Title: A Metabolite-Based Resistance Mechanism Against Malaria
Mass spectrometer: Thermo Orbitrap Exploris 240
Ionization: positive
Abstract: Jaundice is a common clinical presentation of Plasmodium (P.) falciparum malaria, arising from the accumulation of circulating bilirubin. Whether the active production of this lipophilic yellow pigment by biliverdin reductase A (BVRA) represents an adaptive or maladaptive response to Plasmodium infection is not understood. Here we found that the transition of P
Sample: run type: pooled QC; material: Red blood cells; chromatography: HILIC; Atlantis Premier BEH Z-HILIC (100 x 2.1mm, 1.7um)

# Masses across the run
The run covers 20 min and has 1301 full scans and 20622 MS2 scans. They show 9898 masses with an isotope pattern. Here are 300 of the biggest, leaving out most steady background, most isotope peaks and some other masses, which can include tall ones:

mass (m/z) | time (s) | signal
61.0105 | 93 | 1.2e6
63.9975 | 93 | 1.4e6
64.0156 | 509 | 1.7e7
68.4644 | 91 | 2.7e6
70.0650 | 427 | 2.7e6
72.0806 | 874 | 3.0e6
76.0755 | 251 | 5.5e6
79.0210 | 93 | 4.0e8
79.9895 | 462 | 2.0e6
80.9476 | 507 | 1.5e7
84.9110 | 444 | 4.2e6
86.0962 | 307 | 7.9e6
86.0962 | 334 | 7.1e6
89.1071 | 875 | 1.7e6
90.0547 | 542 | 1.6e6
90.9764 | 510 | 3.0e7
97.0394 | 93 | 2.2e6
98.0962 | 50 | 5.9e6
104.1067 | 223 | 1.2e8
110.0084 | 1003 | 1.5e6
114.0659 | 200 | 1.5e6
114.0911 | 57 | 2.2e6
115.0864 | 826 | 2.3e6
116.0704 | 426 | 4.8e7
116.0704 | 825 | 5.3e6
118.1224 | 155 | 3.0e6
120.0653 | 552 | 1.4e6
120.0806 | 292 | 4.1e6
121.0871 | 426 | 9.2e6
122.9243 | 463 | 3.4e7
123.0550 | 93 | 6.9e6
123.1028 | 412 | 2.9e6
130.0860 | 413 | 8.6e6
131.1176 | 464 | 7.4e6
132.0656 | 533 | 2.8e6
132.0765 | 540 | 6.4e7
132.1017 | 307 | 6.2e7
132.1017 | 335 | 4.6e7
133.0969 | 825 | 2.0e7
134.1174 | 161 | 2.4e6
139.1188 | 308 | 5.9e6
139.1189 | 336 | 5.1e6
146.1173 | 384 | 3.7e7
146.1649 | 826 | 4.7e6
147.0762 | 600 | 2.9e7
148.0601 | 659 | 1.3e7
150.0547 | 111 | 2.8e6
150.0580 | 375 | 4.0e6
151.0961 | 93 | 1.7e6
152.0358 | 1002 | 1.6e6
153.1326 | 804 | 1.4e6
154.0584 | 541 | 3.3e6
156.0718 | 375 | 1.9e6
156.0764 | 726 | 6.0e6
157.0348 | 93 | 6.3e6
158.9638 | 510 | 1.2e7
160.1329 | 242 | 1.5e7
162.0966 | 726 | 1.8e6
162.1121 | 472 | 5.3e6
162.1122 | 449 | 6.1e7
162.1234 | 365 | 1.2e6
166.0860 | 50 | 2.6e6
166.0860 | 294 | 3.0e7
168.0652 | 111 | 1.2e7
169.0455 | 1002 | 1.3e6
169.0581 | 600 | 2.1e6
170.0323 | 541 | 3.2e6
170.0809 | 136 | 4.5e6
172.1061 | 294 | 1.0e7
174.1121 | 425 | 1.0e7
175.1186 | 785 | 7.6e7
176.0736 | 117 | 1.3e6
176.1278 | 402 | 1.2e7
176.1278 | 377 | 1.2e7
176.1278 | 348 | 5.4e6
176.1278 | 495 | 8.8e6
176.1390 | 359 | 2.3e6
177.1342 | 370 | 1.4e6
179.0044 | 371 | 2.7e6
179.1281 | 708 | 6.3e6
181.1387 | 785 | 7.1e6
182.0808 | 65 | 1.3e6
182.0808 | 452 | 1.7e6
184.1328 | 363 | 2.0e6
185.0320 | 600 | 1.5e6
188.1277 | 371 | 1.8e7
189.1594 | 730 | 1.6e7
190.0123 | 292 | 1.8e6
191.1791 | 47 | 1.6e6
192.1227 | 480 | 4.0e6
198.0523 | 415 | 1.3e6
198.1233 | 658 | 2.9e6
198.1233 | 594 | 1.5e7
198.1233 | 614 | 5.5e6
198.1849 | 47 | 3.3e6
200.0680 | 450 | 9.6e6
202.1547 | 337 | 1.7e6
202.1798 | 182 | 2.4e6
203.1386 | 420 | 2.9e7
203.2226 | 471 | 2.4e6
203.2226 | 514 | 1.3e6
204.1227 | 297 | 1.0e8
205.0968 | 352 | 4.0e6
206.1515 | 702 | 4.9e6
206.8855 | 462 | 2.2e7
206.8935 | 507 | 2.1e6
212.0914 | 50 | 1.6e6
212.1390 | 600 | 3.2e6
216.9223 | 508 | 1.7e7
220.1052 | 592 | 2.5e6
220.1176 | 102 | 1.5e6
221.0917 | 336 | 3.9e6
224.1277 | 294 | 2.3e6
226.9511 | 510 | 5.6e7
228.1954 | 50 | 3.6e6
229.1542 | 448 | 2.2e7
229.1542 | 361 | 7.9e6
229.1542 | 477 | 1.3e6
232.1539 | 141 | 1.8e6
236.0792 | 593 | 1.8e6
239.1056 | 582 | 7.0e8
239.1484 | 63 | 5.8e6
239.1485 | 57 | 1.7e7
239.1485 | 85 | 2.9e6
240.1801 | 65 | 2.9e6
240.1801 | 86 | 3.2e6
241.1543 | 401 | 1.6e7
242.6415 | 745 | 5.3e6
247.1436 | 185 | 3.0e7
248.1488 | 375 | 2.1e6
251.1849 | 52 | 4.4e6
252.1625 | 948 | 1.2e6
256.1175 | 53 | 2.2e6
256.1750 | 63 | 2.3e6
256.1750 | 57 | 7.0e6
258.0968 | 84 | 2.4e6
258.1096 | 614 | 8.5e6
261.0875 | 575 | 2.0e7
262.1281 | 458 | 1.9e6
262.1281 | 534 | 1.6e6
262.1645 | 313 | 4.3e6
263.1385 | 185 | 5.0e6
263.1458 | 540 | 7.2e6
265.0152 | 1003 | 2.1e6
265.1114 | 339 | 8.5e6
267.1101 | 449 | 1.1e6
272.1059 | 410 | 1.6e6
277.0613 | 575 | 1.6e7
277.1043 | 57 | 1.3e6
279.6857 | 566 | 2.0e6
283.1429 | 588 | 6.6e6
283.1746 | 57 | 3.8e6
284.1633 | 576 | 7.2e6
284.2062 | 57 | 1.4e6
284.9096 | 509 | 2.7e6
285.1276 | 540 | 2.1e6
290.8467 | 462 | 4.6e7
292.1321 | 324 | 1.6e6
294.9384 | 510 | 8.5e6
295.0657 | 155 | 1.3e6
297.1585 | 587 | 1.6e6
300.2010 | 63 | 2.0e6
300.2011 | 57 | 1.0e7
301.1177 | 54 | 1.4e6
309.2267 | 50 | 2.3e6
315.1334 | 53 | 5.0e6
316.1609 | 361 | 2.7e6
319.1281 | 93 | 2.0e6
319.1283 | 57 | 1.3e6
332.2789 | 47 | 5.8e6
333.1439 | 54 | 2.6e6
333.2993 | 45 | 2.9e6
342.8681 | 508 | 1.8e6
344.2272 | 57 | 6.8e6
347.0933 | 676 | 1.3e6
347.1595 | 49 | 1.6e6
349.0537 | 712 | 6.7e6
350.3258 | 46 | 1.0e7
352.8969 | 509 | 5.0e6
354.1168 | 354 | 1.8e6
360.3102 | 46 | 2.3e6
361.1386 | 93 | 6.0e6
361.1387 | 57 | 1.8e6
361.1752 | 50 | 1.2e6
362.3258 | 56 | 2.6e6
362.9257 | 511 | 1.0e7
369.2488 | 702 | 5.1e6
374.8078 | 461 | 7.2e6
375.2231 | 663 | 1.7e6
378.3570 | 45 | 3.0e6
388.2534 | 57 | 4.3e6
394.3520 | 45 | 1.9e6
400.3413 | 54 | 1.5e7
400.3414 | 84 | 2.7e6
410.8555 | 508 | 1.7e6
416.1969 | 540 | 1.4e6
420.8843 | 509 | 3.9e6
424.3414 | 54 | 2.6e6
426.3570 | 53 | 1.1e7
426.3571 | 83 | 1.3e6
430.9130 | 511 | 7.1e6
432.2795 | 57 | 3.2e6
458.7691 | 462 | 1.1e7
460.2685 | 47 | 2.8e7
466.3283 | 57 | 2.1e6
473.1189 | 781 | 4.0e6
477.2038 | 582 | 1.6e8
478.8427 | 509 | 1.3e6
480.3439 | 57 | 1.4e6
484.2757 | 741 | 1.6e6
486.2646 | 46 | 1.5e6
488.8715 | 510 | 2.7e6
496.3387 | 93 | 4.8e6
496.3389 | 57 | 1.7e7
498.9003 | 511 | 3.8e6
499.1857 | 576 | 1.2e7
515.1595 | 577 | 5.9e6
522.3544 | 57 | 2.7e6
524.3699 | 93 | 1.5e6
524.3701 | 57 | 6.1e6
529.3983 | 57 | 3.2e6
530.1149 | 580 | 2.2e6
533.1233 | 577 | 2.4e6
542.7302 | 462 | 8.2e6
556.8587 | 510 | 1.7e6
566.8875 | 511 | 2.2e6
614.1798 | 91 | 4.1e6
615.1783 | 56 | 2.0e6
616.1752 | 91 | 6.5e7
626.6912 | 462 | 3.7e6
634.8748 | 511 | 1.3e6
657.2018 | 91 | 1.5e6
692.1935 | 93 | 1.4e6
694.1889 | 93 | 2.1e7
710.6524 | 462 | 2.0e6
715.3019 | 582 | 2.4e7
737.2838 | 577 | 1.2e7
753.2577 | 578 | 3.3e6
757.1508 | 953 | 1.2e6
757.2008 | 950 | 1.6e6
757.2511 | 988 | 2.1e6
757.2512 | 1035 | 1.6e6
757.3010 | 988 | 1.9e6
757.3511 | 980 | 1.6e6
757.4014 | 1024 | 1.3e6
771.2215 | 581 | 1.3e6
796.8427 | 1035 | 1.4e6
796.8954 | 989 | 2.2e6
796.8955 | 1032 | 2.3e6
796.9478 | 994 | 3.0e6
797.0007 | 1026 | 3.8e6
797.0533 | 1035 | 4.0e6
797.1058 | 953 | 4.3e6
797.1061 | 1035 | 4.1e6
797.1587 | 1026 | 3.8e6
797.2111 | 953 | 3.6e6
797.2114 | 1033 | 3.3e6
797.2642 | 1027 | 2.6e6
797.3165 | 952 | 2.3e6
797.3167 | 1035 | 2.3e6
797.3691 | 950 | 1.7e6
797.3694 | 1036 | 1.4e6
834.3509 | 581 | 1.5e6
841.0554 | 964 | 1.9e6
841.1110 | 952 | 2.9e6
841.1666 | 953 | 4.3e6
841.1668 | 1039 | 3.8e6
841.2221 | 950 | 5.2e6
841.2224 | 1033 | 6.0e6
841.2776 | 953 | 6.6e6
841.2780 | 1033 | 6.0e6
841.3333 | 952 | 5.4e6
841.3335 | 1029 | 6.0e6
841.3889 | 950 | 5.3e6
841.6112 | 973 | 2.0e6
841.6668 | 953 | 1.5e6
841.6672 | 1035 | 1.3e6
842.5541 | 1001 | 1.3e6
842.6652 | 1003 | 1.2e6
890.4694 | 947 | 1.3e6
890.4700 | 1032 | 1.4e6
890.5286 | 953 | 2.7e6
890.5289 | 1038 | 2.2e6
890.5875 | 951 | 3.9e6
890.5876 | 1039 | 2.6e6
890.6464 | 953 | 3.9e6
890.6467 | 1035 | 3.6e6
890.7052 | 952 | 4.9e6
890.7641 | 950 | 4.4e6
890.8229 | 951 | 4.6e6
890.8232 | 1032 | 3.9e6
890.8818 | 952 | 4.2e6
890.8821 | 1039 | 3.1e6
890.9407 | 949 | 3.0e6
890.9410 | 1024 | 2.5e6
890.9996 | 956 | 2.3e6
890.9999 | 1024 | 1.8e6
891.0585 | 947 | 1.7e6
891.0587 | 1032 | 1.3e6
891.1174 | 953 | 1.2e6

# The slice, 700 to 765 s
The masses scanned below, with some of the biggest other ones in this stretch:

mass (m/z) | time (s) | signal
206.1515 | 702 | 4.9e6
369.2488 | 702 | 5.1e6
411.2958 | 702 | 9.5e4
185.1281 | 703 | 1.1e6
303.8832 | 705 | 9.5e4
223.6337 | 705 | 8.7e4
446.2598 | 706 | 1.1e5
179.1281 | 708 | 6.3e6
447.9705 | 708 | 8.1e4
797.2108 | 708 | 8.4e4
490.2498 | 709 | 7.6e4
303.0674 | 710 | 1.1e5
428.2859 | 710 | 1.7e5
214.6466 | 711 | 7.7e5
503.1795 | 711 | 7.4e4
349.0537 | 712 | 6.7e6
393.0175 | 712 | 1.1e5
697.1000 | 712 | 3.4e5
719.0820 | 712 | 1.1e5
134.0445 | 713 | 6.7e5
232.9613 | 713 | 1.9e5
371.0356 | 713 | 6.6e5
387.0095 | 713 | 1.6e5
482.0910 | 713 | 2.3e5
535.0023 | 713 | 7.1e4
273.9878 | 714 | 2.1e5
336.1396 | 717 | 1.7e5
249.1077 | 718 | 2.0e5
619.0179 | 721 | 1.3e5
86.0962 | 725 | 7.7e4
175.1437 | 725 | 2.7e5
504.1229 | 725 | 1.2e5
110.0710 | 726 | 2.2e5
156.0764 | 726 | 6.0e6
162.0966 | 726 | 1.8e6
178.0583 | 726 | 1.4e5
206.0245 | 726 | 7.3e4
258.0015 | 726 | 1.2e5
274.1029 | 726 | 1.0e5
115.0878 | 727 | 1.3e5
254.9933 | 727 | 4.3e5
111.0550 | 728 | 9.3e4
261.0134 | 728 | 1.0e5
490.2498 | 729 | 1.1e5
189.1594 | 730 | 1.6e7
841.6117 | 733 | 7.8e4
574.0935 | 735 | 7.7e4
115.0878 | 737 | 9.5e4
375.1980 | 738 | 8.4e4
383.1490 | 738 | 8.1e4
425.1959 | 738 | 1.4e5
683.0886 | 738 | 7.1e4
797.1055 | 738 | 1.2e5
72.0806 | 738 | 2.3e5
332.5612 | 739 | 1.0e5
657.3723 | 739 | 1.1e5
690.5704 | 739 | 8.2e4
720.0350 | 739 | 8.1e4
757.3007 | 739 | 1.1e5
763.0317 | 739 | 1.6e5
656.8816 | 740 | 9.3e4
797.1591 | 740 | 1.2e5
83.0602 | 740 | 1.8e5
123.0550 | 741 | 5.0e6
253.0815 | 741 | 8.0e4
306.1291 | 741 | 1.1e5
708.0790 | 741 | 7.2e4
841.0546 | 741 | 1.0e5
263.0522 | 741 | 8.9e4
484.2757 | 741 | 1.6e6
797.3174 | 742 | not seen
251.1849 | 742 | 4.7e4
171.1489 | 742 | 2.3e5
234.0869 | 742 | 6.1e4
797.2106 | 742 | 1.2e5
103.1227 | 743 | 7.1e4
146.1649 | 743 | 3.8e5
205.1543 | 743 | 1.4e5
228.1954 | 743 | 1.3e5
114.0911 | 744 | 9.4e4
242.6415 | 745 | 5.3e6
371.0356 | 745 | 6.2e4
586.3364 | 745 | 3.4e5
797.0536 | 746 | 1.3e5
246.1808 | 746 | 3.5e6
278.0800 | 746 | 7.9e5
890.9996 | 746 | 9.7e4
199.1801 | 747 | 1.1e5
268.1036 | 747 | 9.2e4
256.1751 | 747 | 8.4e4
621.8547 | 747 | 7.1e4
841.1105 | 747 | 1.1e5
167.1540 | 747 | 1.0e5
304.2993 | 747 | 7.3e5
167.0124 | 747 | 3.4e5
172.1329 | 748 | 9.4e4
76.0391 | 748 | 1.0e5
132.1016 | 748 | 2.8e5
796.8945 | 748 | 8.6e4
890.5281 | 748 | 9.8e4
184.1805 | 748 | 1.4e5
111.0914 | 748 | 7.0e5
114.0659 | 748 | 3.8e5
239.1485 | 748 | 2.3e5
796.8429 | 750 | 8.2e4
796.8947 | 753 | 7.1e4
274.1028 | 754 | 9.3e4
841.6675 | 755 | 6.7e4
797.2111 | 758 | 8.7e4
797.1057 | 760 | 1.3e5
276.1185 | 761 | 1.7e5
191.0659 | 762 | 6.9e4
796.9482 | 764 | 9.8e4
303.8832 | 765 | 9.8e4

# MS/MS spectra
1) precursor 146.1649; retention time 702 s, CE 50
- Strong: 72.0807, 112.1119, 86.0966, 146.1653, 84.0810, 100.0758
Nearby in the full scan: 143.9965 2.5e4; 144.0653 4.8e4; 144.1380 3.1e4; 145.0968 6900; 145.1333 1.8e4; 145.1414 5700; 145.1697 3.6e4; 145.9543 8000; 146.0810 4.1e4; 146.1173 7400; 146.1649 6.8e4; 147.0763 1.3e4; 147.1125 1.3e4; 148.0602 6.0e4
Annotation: [M+H]+ of C7H19N3; probably spermidine, NCCCCNCCCN or a near isomer. Likely class: Organonitrogen compounds.
Ranked candidates for C7H19N3 [M+H]+: spermidine, NCCCCNCCCN (0.43); not listed (0.57)
Fragment ions: 72.0807 C4H10N+ (C3H10N2 lost); 86.0966 C5H12N+ (C2H8N2 lost); 146.1653 precursor

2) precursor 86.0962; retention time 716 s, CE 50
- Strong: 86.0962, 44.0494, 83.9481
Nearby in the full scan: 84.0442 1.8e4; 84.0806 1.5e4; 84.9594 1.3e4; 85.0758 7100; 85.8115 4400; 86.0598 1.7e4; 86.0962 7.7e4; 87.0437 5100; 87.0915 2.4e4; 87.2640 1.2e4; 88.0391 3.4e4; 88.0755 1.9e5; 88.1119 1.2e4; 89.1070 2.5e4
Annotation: Ion C5H12N+, likely [M+H]+ of C5H11N; structure open. A better scan would help confirm this.
Ranked candidates for C5H11N [M+H]+: Piperidine, C1CCNCC1 (0.33); Cyclopentylamine, NC1CCCC1 (0.03); not listed (0.64)
Fragment ions: 44.0494 C2H6N+ (C3H6 lost); 86.0962 precursor

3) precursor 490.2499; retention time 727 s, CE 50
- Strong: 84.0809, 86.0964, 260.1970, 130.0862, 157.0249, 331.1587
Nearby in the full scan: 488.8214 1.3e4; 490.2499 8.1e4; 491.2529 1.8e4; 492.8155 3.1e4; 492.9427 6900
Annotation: Ion C20H36N5O9+, likely [M+H]+ of C20H35N5O9; structure open. Likely class: Polypeptides.
Fragment ions: 84.0809 C5H10N+; 86.0964 C5H12N+; 130.0862 C6H12NO2+; 157.0249 C5H5N2O4+; 260.1970 C12H26N3O3+

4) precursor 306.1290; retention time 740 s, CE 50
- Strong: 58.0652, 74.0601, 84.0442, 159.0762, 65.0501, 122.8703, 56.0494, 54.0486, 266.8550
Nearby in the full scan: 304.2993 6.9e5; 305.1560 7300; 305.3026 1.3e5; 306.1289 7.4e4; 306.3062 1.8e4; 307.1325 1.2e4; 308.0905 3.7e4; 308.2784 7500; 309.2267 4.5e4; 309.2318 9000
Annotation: Ion C11H20N3O7+, likely [M+H]+ of C11H19N3O7; structure open.
Fragment ions: 56.0494 C3H6N+; 58.0652 C3H8N+; 74.0601 C3H8NO+; 84.0442 C4H6NO+; 159.0762 C6H11N2O3+

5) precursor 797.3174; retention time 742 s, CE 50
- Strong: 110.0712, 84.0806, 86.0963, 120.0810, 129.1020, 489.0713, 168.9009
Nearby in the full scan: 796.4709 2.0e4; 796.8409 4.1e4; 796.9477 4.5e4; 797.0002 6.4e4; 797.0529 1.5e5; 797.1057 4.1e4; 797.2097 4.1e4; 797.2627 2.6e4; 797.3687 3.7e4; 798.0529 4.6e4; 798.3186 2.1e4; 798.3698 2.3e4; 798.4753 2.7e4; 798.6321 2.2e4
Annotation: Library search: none. No confident formula. Small ions: 129.1020 C6H13N2O+, 120.0810 C8H10N+, 110.0712 C5H8N3+, 86.0963 C5H12N+, 84.0806 C5H10N+. Often a marker: 120.0810 (phenylalanine immonium), 110.0712 (histidine immonium), 86.0963 (leucine or isoleucine immonium); isomers are possible.

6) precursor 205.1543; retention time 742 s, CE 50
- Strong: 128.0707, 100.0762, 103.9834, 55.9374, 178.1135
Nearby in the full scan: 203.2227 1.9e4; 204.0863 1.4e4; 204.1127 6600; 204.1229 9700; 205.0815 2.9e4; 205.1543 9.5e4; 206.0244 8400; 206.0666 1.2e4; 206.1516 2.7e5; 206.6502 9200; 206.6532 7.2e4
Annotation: Best ion formula, uncertain: C9H21N2O3+.
Ranked candidates: CCCNCCNC(C(=O)O)C(C)O as [M+H]+ (in silico) (0.07); 3-Hydroxy-N6,N6,N6-trimethyl-lysine, C[N+](C)(C)CCCC(O)C(N)C(=O)O as [M]+ (0.03); not listed (0.90)
Fragment ions: 100.0762 C5H10NO+; 128.0707 C6H10NO2+

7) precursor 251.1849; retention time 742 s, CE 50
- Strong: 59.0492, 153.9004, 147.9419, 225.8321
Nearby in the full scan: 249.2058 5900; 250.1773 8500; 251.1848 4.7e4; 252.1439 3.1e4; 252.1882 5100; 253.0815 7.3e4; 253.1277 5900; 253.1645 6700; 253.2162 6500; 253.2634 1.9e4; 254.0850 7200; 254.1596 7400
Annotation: Best ion formula, uncertain: C12H27O5+. Much of the strong signal is not assigned to this ion.

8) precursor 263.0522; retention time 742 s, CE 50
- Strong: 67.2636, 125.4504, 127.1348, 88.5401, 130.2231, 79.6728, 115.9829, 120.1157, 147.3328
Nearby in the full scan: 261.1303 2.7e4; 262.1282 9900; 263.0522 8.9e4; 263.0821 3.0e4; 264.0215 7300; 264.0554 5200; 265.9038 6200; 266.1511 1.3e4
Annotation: Best ion formula, uncertain: C6H16O9P+. A better scan would help confirm this. Much of the strong signal is not assigned to this ion.

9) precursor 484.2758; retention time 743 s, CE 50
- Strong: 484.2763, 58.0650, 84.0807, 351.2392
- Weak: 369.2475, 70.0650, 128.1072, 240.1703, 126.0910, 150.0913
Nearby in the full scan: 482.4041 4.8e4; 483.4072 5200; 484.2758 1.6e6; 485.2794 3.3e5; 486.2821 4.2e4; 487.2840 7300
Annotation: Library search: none. No confident formula. Small ions: 128.1072 C7H14NO+, 126.0910 C7H12NO+, 84.0807 C5H10N+, 70.0650 C4H8N+, 58.0650 C3H8N+. Often a marker: 84.0807 (lysine or pipecolate immonium); isomers are possible.

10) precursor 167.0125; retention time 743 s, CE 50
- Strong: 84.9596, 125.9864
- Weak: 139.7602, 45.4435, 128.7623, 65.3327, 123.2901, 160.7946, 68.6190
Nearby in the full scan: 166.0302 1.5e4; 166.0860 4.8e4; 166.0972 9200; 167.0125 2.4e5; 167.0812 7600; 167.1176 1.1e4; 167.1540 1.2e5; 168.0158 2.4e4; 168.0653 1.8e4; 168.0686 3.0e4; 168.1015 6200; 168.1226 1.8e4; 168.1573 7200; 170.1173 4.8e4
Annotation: Likely inorganic or metal-containing ion. A better scan would help confirm this.

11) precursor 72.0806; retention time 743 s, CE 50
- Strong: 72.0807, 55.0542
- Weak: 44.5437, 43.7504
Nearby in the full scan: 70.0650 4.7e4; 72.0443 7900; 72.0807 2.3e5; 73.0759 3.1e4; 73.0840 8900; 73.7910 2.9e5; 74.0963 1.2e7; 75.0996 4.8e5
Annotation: The ion is C4H10N+. A better scan would help confirm this.
Fragment ions: 55.0542 C4H7+ (NH3 lost); 72.0807 precursor

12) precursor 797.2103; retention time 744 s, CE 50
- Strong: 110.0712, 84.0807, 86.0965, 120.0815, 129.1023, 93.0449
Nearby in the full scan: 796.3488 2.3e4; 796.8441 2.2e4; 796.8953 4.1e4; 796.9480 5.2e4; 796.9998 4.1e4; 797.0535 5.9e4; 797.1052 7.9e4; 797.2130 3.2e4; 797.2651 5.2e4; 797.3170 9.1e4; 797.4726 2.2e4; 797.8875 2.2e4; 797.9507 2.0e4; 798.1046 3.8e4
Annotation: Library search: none. No confident formula. Small ions: 129.1023 C6H13N2O+, 110.0712 C5H8N3+, 93.0449 C5H5N2+, 86.0965 C5H12N+, 84.0807 C5H10N+. Often a marker: 110.0712 (histidine immonium), 86.0965 (leucine or isoleucine immonium), 84.0807 (lysine or pipecolate immonium); isomers are possible. The spectrum may be mixed.

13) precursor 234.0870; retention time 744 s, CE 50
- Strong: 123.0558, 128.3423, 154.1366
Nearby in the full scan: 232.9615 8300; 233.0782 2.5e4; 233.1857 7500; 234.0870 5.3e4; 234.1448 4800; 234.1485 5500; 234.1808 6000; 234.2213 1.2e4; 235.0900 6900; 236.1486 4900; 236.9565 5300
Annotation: Best ion formula, uncertain: C11H12N3O3+. A better scan would help confirm this.
Fragment ions: 123.0558 C6H7N2O+

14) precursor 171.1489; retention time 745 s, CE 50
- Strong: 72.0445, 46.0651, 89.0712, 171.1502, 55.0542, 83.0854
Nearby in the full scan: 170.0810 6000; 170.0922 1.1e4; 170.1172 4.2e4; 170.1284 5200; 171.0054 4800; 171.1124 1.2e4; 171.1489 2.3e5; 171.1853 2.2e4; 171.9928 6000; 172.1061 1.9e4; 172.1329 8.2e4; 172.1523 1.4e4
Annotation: [M+H]+ of C9H18N2O: 3-Cyclohexyl-1,1-dimethylurea, CN(C)C(=O)NC1CCCCC1. Likely class: Organic carbonic acids and derivatives.
Ranked candidates for C9H18N2O [M+H]+: 3-Cyclohexyl-1,1-dimethylurea, CN(C)C(=O)NC1CCCCC1 (0.92); not listed (0.08)
Fragment ions: 46.0651 C2H8N+; 55.0542 C4H7+; 72.0445 C3H6NO+ (C6H13N lost); 83.0854 C6H11+ from *C1CCCCC1; 89.0712 C3H9N2O+ (C6H10 lost); 171.1502 precursor

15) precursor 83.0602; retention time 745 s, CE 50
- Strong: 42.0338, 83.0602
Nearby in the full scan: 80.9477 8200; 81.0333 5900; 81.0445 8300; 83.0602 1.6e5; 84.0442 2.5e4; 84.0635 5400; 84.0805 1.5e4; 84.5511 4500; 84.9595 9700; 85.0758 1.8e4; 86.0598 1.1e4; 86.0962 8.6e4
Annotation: The ion is C4H7N2+.
Fragment ions: 42.0338 C2H4N+ (C2H3N lost); 83.0602 precursor

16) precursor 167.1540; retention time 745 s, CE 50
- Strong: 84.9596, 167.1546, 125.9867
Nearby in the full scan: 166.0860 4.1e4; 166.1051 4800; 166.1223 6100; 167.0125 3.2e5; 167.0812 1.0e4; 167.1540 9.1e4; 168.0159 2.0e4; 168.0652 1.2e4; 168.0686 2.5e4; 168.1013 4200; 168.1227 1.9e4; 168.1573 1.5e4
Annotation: Likely inorganic or metal-containing ion. A better scan would help confirm this. The spectrum may be mixed.

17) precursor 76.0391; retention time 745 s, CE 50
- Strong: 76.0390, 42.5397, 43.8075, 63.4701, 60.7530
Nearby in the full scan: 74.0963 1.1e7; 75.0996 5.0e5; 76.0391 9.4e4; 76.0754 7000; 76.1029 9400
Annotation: Best ion formula, uncertain: C2H6NO2+. Possibly formed in the source. Much of the strong signal is not assigned to this ion.

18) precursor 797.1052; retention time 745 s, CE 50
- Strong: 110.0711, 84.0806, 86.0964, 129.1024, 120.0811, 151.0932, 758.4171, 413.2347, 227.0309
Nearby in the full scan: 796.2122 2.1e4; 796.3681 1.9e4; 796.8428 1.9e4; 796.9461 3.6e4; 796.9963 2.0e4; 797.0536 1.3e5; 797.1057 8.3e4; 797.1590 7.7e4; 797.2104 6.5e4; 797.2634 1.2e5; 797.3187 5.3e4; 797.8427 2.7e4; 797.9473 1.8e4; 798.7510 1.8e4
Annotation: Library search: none. No confident formula. Small ions: 129.1024 C6H13N2O+, 110.0711 C5H8N3+, 86.0964 C5H12N+, 84.0806 C5H10N+. Often a marker: 110.0711 (histidine immonium), 86.0964 (leucine or isoleucine immonium), 84.0806 (lysine or pipecolate immonium); isomers are possible. The spectrum may be mixed.

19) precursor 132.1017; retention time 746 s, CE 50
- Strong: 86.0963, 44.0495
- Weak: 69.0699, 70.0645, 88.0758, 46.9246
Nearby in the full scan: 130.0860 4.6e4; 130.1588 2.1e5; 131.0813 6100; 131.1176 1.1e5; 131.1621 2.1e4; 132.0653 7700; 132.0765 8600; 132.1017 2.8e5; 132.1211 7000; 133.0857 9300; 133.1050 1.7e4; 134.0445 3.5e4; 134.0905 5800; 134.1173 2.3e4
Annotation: [M+H]+ of C6H13NO2; probably Leucine, CC(C)CC(N)C(=O)O or a near isomer. Likely class: Carboxylic acids and derivatives.
Fragment ions: 44.0495 C2H6N+ (C4H8O2 lost); 69.0699 C5H9+ (CH5NO2 lost); 70.0645 C4H8N+ (C2H6O2 lost); 86.0963 C5H12N+ (CH2O2 lost); 88.0758 C4H10NO+ (C2H4O lost)

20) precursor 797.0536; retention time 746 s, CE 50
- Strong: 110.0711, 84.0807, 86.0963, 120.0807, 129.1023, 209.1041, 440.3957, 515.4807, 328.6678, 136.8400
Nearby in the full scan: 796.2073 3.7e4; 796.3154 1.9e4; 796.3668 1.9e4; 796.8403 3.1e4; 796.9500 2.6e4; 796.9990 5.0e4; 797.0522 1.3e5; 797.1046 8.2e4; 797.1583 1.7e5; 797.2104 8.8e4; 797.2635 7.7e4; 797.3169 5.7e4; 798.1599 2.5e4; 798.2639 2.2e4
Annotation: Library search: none. No confident formula. Small ions: 129.1023 C6H13N2O+, 120.0807 C8H10N+, 110.0711 C5H8N3+, 86.0963 C5H12N+, 84.0807 C5H10N+. Often a marker: 120.0807 (phenylalanine immonium), 110.0711 (histidine immonium), 86.0963 (leucine or isoleucine immonium); isomers are possible. The spectrum may be mixed.

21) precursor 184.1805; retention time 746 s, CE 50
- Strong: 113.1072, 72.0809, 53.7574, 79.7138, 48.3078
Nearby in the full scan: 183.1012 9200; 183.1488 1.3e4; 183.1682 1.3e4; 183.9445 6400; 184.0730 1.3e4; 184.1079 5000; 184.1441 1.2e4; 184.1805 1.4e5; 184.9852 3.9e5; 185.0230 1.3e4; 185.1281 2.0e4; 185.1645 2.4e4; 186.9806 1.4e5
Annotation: The ion is C10H22N3+.
Fragment ions: 72.0809 C4H10N+; 113.1072 C6H13N2+ (C4H9N lost)

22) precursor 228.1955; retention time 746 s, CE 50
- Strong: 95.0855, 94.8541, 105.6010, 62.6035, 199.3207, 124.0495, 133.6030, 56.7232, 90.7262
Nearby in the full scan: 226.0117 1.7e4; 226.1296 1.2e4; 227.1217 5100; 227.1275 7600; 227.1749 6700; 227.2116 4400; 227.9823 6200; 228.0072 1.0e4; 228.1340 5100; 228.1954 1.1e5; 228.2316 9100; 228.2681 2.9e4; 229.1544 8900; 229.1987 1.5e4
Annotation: The ion is C13H26NO2+. A better scan would help confirm this. Much of the strong signal is not assigned to this ion.

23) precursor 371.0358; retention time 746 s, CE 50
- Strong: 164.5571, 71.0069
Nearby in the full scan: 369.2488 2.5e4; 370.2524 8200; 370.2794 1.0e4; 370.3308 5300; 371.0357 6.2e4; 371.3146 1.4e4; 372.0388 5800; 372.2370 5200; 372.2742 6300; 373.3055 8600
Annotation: The ion is C10H13N4NaO8P+. A better scan would help confirm this. Much of the strong signal is not assigned to this ion.

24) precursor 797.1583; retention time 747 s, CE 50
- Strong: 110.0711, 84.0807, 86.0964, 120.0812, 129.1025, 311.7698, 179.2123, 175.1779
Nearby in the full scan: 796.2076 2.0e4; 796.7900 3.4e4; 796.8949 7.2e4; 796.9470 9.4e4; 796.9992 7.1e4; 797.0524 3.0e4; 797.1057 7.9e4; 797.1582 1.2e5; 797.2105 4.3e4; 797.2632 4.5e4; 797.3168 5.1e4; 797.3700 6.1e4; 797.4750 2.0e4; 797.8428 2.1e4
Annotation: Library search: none. No confident formula. Small ions: 129.1025 C6H13N2O+, 110.0711 C5H8N3+, 86.0964 C5H12N+, 84.0807 C5H10N+. Often a marker: 110.0711 (histidine immonium), 86.0964 (leucine or isoleucine immonium), 84.0807 (lysine or pipecolate immonium); isomers are possible. The spectrum may be mixed.

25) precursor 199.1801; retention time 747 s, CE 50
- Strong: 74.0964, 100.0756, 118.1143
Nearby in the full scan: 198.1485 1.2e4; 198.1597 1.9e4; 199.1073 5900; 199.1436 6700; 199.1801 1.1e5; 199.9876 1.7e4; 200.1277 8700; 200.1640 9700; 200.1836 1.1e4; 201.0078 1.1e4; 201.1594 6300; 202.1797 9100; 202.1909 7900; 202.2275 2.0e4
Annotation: Ion C11H23N2O+, likely [M+H]+ of C11H22N2O; structure open. Likely class: Organic carbonic acids and derivatives.
Ranked candidates for C11H22N2O [M+H]+: 3-cyclohexyl-1,1-diethylurea, CCN(CC)C(=O)NC1CCCCC1 (0.37); not listed (0.63)
Fragment ions: 74.0964 C4H12N+; 100.0756 C5H10NO+ (C6H13N lost)

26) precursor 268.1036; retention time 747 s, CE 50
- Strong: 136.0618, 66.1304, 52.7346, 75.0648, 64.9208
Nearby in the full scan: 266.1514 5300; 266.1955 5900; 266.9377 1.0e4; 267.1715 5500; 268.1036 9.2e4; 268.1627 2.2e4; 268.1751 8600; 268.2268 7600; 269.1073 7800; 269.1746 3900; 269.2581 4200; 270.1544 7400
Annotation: The ion is C10H14N5O4+.
Ranked candidates for C10H13N5O4 [M+H]+: 2-(hydroxymethyl)-5-(2-imino-1H-purin-9-yl)oxolane-3,4-diol, N=c1nc2c(c[nH]1)ncn2C1OC(CO)C(O)C1O (0.21); Adenosine, Nc1ncnc2c1ncn2C1OC(CO)C(O)C1O (0.05); 2-(6-aminopurin-9-yl)oxane-3,4,5-triol, Nc1ncnc2c1ncn2C1OCC(O)C(O)C1O (0.05); not listed (0.69)
Fragment ions: 136.0618 C5H6N5+

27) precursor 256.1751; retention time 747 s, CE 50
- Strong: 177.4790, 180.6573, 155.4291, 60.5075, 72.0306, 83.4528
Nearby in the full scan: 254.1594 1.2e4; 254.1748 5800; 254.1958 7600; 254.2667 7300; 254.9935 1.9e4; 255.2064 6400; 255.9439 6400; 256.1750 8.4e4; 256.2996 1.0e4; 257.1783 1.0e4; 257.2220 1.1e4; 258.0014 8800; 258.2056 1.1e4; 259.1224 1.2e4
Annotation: Best ion formula, uncertain: C10H26NO6+. Another ion of the same compound would help confirm this. Much of the strong signal is not assigned to this ion.

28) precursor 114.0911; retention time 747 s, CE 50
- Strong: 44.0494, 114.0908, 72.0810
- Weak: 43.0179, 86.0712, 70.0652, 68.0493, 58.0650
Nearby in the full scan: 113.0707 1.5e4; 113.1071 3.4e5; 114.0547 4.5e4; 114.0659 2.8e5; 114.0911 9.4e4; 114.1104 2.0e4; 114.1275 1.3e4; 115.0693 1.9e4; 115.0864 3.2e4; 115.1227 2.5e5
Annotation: The ion is C6H12NO+.
Fragment ions: 43.0179 C2H3O+ (C4H9N lost); 44.0494 C2H6N+ (C4H6O lost); 58.0650 C3H8N+ (C3H4O lost); 68.0493 C4H6N+ (C2H6O lost); 70.0652 C4H8N+ (C2H4O lost); 72.0810 C4H10N+ (C2H2O lost); 114.0908 precursor

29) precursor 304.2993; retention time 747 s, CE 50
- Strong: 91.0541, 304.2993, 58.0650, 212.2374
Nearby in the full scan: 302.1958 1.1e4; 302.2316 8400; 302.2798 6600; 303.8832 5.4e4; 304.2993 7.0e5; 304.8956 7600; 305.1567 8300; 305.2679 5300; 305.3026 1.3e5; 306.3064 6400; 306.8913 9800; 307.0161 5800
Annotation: Benzododecinium, CCCCCCCCCCCC[N+](C)(C)Cc1ccccc1 or a close isomer (C21H38N, [M]+). Likely class: Benzene and substituted derivatives.
Fragment ions: 58.0650 C3H8N+; 91.0541 C7H7+; 212.2374 C14H30N+ (C7H8 lost); 304.2993 precursor

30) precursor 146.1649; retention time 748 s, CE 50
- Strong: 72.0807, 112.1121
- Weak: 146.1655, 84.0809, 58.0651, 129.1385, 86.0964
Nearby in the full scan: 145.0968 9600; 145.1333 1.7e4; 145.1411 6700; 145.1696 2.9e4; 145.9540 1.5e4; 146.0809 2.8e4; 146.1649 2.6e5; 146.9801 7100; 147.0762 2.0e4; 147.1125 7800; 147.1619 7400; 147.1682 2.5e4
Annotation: [M+H]+ of spermidine (C7H19N3); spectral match. NCCCCNCCCN.
Fragment ions: 58.0651 C3H8N+ (C4H12N2 lost); 72.0807 C4H10N+ from *CCCCN; 129.1385 C7H17N2+ (NH3 lost); 146.1655 precursor

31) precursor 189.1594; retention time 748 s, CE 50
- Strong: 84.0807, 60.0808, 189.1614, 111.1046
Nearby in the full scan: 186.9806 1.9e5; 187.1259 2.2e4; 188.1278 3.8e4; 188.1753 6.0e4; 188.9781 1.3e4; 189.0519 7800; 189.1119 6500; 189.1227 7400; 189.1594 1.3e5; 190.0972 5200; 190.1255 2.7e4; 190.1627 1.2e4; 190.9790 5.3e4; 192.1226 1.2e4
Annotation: The ion is C9H21N2O2+. Likely class: Carboxylic acids and derivatives.
Fragment ions: 60.0808 C3H10N+; 84.0807 C5H10N+; 189.1614 precursor

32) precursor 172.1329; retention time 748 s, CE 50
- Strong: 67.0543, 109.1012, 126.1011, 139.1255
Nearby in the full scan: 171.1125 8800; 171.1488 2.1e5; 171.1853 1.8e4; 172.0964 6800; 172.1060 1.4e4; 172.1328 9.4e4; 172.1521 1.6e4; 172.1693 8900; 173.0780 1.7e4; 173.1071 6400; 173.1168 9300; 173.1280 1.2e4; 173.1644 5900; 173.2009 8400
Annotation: The ion is C9H18NO2+.
Fragment ions: 67.0543 C5H7+; 109.1012 C8H13+ (CH5NO2 lost)

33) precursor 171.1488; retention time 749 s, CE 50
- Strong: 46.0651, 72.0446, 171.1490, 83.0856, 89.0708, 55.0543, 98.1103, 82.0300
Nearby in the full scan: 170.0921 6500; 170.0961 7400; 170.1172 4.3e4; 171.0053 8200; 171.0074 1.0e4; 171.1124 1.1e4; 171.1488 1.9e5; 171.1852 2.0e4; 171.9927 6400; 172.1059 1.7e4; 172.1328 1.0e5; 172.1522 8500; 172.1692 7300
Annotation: [M+H]+ of C9H18N2O: 3-Cyclohexyl-1,1-dimethylurea, CN(C)C(=O)NC1CCCCC1. Likely class: Organic carbonic acids and derivatives.
Ranked candidates for C9H18N2O [M+H]+: 3-Cyclohexyl-1,1-dimethylurea, CN(C)C(=O)NC1CCCCC1 (0.91); not listed (0.09)
Fragment ions: 46.0651 C2H8N+; 55.0543 C4H7+; 72.0446 C3H6NO+ (C6H13N lost); 83.0856 C6H11+ from *C1CCCCC1; 89.0708 C3H9N2O+ (C6H10 lost); 171.1490 precursor

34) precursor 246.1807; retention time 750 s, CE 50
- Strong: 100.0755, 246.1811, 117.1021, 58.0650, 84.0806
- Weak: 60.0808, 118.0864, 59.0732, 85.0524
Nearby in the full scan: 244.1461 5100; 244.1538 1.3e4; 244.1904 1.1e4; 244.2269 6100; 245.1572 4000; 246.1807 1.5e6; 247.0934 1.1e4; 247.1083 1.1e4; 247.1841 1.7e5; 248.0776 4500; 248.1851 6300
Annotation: The ion is C11H24N3O3+.
Ranked candidates for C11H24N3O3 [M]+: C[N+](C)(C)CC(=O)NCCCCC(N)C(=O)O (0.22); C[N+](C)(C)CC(=O)NC(CCCCN)C(=O)O (in silico) (0.12); not listed (0.66)
Fragment ions: 58.0650 C3H8N+; 60.0808 C3H10N+; 84.0806 C5H10N+; 100.0755 C5H10NO+; 117.1021 C5H13N2O+; 118.0864 C5H12NO2+; 246.1811 precursor

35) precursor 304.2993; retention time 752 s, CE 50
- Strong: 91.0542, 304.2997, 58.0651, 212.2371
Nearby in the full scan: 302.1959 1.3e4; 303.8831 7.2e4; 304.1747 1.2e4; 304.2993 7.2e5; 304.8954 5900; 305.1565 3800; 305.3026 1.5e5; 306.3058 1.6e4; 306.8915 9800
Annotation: The ion is C21H38N+. Likely class: Benzene and substituted derivatives.
Fragment ions: 58.0651 C3H8N+; 91.0542 C7H7+; 212.2371 C14H30N+ (C7H8 lost); 304.2997 precursor

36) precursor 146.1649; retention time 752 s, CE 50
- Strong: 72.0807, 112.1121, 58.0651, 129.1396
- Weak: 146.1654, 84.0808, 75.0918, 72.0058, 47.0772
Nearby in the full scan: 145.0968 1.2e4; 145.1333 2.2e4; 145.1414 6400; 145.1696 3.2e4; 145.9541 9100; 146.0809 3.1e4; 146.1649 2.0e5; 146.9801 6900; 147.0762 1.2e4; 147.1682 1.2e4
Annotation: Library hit: spermidine; C7H19N3; [M+H]+; NCCCCNCCCN.
Fragment ions: 58.0651 C3H8N+ (C4H12N2 lost); 72.0807 C4H10N+ from *CCCCN; 75.0918 C3H11N2+ (C4H9N lost); 146.1654 precursor

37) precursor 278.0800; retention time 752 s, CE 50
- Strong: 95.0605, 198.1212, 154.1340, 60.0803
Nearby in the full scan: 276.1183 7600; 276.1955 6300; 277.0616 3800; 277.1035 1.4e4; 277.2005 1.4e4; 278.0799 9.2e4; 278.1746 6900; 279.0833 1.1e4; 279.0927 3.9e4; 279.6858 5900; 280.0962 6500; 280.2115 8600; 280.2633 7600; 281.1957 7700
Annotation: Ion C9H16N3O5S+, likely [M]+ of C9H16N3O5S; structure open.
Ranked candidates: C[N+](C)(C)C(Cc1cnc(S(=O)(=O)O)[nH]1)C(=O)[O-] as [M]+ (0.15); C[N+](C)(C)C(Cc1cn(S(=O)(=O)O)cn1)C(=O)O as [M]+ (in silico) (0.09); not listed (0.76)
Fragment ions: 60.0803 C3H10N+; 95.0605 C5H7N2+; 154.1340 C8H16N3+

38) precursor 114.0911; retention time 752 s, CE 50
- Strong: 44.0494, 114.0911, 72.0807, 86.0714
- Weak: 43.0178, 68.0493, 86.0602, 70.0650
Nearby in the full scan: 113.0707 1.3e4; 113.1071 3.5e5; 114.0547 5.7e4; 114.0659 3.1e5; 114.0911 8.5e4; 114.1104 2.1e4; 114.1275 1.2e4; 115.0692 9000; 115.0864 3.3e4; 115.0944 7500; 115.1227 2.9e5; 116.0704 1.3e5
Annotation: The ion is C6H12NO+.
Fragment ions: 43.0178 C2H3O+ (C4H9N lost); 44.0494 C2H6N+ (C4H6O lost); 68.0493 C4H6N+ (C2H6O lost); 70.0650 C4H8N+ (C2H4O lost); 72.0807 C4H10N+ (C2H2O lost); 86.0602 C4H8NO+ (C2H4 lost); 114.0911 precursor

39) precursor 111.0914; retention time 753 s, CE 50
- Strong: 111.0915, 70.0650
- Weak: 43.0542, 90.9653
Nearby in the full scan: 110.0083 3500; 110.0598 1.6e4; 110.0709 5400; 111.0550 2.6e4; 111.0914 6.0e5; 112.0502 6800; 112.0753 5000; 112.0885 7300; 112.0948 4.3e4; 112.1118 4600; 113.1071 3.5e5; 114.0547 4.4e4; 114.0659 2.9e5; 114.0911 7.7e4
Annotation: The ion is C6H11N2+.
Fragment ions: 43.0542 C3H7+ (C3H4N2 lost); 70.0650 C4H8N+ (C2H3N lost); 111.0915 precursor

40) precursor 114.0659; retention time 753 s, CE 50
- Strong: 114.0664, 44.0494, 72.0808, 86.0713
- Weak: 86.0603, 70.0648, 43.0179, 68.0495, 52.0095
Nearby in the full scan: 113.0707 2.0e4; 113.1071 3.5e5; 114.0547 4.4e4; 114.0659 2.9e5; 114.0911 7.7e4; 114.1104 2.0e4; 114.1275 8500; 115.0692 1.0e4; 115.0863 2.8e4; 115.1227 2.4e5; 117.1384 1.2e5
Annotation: [M+H]+ of C4H7N3O, probably Creatinine, CN1CC(=O)NC1=N.
Ranked candidates for C4H7N3O [M+H]+: Creatinine, CN1CC(=O)NC1=N (0.87); not listed (0.13)
Fragment ions: 43.0179 C2H3O+ (C2H5N3 lost); 44.0494 C2H6N+ (C2H2N2O lost); 86.0713 C3H8N3+ (CO lost); 114.0664 precursor

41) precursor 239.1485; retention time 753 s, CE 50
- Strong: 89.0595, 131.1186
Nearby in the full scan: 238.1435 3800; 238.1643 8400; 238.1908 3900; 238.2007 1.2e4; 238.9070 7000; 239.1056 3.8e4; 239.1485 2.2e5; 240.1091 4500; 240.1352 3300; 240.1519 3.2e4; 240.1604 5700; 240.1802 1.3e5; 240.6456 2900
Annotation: The ion is C10H23O6+. A better scan would help confirm this.
Ranked candidates for C10H22O6 [M+H]+: pentaethylene glycol, OCCOCCOCCOCCOCCO (0.38); not listed (0.62)
Fragment ions: 89.0595 C4H9O2+

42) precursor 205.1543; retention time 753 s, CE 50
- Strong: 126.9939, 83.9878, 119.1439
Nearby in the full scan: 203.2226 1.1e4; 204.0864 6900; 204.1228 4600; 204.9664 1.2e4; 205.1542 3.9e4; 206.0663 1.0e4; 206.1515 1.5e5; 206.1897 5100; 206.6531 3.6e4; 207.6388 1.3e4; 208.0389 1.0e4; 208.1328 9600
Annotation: Best ion formula, uncertain: C9H21N2O3+. Much of the strong signal is not assigned to this ion.

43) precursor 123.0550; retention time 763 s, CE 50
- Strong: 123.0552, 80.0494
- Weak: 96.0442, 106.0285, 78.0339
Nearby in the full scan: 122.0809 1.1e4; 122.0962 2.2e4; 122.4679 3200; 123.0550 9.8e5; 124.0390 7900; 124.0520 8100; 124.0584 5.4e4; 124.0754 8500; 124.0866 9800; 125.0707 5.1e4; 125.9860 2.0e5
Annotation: [M+H]+ of C6H6N2O, probably Nicotinamide, NC(=O)c1cccnc1. Likely class: Pyridines and derivatives.
Ranked candidates for C6H6N2O [M+H]+: Nicotinamide, NC(=O)c1cccnc1 (0.71); not listed (0.29)
Fragment ions: 78.0339 C5H4N+ (CH3NO lost); 80.0494 C5H6N+ (HNCO lost); 96.0442 C5H6NO+ (HCN lost); 106.0285 C6H4NO+ (NH3 lost); 123.0552 precursor

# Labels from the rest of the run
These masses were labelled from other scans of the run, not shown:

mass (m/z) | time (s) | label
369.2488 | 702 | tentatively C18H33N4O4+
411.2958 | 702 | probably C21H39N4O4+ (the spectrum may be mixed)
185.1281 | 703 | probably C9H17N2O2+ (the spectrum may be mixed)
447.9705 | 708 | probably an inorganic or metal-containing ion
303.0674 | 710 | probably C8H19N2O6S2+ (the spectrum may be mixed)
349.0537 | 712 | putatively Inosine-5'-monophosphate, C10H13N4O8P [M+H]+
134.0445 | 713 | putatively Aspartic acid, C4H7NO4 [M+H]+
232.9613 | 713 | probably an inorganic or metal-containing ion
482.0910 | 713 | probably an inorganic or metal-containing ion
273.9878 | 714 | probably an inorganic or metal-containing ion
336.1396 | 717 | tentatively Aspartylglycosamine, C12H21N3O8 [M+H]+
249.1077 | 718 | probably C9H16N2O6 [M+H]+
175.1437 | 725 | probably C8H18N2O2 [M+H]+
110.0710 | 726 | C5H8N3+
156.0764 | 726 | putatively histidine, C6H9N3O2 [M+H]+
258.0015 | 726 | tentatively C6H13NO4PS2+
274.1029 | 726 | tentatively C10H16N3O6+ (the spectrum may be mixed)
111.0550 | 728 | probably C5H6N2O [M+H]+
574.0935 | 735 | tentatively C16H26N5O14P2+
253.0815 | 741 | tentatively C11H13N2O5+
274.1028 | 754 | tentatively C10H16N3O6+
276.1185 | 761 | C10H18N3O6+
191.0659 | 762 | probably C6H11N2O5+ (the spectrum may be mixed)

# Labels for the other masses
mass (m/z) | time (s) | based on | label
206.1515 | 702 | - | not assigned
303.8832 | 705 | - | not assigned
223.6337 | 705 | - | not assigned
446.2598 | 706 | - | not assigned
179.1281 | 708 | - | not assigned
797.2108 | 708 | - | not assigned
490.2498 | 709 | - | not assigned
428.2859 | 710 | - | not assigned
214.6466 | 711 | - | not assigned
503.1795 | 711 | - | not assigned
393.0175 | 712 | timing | probably [M+2Na-H]+ of the molecule that gives 349.0537 (putatively Inosine-5'-monophosphate)
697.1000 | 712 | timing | probably [2M+H]+ of the molecule that gives 349.0537 (putatively Inosine-5'-monophosphate)
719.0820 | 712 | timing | probably [2M+Na]+ of the molecule that gives 349.0537 (putatively Inosine-5'-monophosphate)
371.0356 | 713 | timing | probably [M+Na]+ of the molecule that gives 349.0537 (putatively Inosine-5'-monophosphate)
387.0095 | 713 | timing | probably [M+K]+ of the molecule that gives 349.0537 (putatively Inosine-5'-monophosphate)
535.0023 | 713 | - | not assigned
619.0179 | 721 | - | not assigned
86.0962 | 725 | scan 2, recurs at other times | probably C5H11N [M+H]+ (perhaps background, or a peak's tail)
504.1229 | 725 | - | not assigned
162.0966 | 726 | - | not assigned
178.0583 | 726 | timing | probably [M+Na]+ of the molecule that gives 156.0764 (putatively histidine)
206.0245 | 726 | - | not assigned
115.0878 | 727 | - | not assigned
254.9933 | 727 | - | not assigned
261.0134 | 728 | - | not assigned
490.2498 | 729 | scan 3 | probably C20H35N5O9 [M+H]+
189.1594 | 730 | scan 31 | C9H21N2O2+
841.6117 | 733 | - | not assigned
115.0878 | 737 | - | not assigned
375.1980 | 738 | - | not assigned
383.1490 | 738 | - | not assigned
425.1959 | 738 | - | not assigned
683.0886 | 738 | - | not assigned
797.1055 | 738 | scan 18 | not assigned
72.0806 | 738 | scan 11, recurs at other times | probably C4H10N+ (perhaps background, or a peak's tail)
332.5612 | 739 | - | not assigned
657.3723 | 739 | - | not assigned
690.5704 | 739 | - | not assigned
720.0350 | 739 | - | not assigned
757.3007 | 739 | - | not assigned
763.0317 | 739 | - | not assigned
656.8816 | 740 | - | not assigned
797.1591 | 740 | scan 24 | not assigned
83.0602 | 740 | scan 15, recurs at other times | C4H7N2+ (perhaps background, or a peak's tail)
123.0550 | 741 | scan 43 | likely Nicotinamide, C6H6N2O [M+H]+
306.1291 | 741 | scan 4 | probably C11H19N3O7 [M+H]+
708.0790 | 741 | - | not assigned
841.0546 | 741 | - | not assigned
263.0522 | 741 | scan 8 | tentatively C6H16O9P+ (the spectrum may be mixed)
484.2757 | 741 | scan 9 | not assigned
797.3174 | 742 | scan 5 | not assigned
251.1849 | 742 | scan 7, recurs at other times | tentatively C12H27O5+ (the spectrum may be mixed) (perhaps background, or a peak's tail)
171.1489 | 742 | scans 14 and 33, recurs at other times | 3-Cyclohexyl-1,1-dimethylurea, C9H18N2O [M+H]+ (perhaps background, or a peak's tail)
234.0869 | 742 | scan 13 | tentatively C11H12N3O3+
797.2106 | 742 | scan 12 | not assigned
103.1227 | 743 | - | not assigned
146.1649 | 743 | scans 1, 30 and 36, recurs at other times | likely spermidine or an isomer, C7H19N3 [M+H]+ (perhaps background, or a peak's tail)
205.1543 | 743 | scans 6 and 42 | tentatively C9H21N2O3+
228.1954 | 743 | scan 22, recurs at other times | probably C13H26NO2+ (the spectrum may be mixed) (perhaps background, or a peak's tail)
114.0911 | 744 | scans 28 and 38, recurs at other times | C6H12NO+ (perhaps background, or a peak's tail)
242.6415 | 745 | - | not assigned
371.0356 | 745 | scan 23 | probably C10H13N4NaO8P+ (the spectrum may be mixed)
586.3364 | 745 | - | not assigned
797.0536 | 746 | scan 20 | not assigned
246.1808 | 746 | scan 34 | C11H24N3O3+
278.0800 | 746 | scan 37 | probably C9H16N3O5S [M]+
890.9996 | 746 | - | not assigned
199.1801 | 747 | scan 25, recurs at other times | probably C11H22N2O [M+H]+ (perhaps background, or a peak's tail)
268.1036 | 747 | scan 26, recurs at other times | C10H14N5O4+ (perhaps background, or a peak's tail)
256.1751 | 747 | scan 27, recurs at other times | tentatively C10H26NO6+ (the spectrum may be mixed) (perhaps background, or a peak's tail)
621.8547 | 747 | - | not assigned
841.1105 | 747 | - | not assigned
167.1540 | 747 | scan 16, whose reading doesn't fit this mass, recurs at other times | not assigned (perhaps background, or a peak's tail)
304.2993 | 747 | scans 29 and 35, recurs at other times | Benzododecinium or an isomer, C21H38N [M]+, usually a lab contaminant (perhaps background, or a peak's tail)
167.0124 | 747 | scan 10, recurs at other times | probably an inorganic or metal-containing ion (perhaps background, or a peak's tail)
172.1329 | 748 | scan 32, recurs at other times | C9H18NO2+ (perhaps background, or a peak's tail)
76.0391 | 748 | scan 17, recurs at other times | tentatively C2H6NO2+ (the spectrum may be mixed) (perhaps background, or a peak's tail)
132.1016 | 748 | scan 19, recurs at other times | likely Leucine or an isomer, C6H13NO2 [M+H]+ (perhaps background, or a peak's tail)
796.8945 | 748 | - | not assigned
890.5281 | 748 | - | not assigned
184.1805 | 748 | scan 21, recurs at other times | C10H22N3+ (perhaps background, or a peak's tail)
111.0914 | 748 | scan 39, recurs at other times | C6H11N2+ (perhaps background, or a peak's tail)
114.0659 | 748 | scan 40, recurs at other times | likely Creatinine, C4H7N3O [M+H]+ (perhaps background, or a peak's tail)
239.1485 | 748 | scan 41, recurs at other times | probably C10H23O6+ (perhaps background, or a peak's tail)
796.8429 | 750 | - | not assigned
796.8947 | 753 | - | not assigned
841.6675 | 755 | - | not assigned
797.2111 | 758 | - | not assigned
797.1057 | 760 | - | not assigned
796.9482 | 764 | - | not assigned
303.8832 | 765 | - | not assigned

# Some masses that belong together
- At 712 s, 6 masses probably come from one molecule, putatively Inosine-5'-monophosphate (C10H13N4O8P): 349.0537 [M+H]+, 371.0356 [M+Na]+, 387.0095 [M+K]+, 393.0175 [M+2Na-H]+, 697.1000 [2M+H]+ and 719.0820 [2M+Na]+.
- At 726 s, 2 masses probably come from one molecule, putatively histidine (C6H9N3O2): 156.0764 [M+H]+ and 178.0583 [M+Na]+.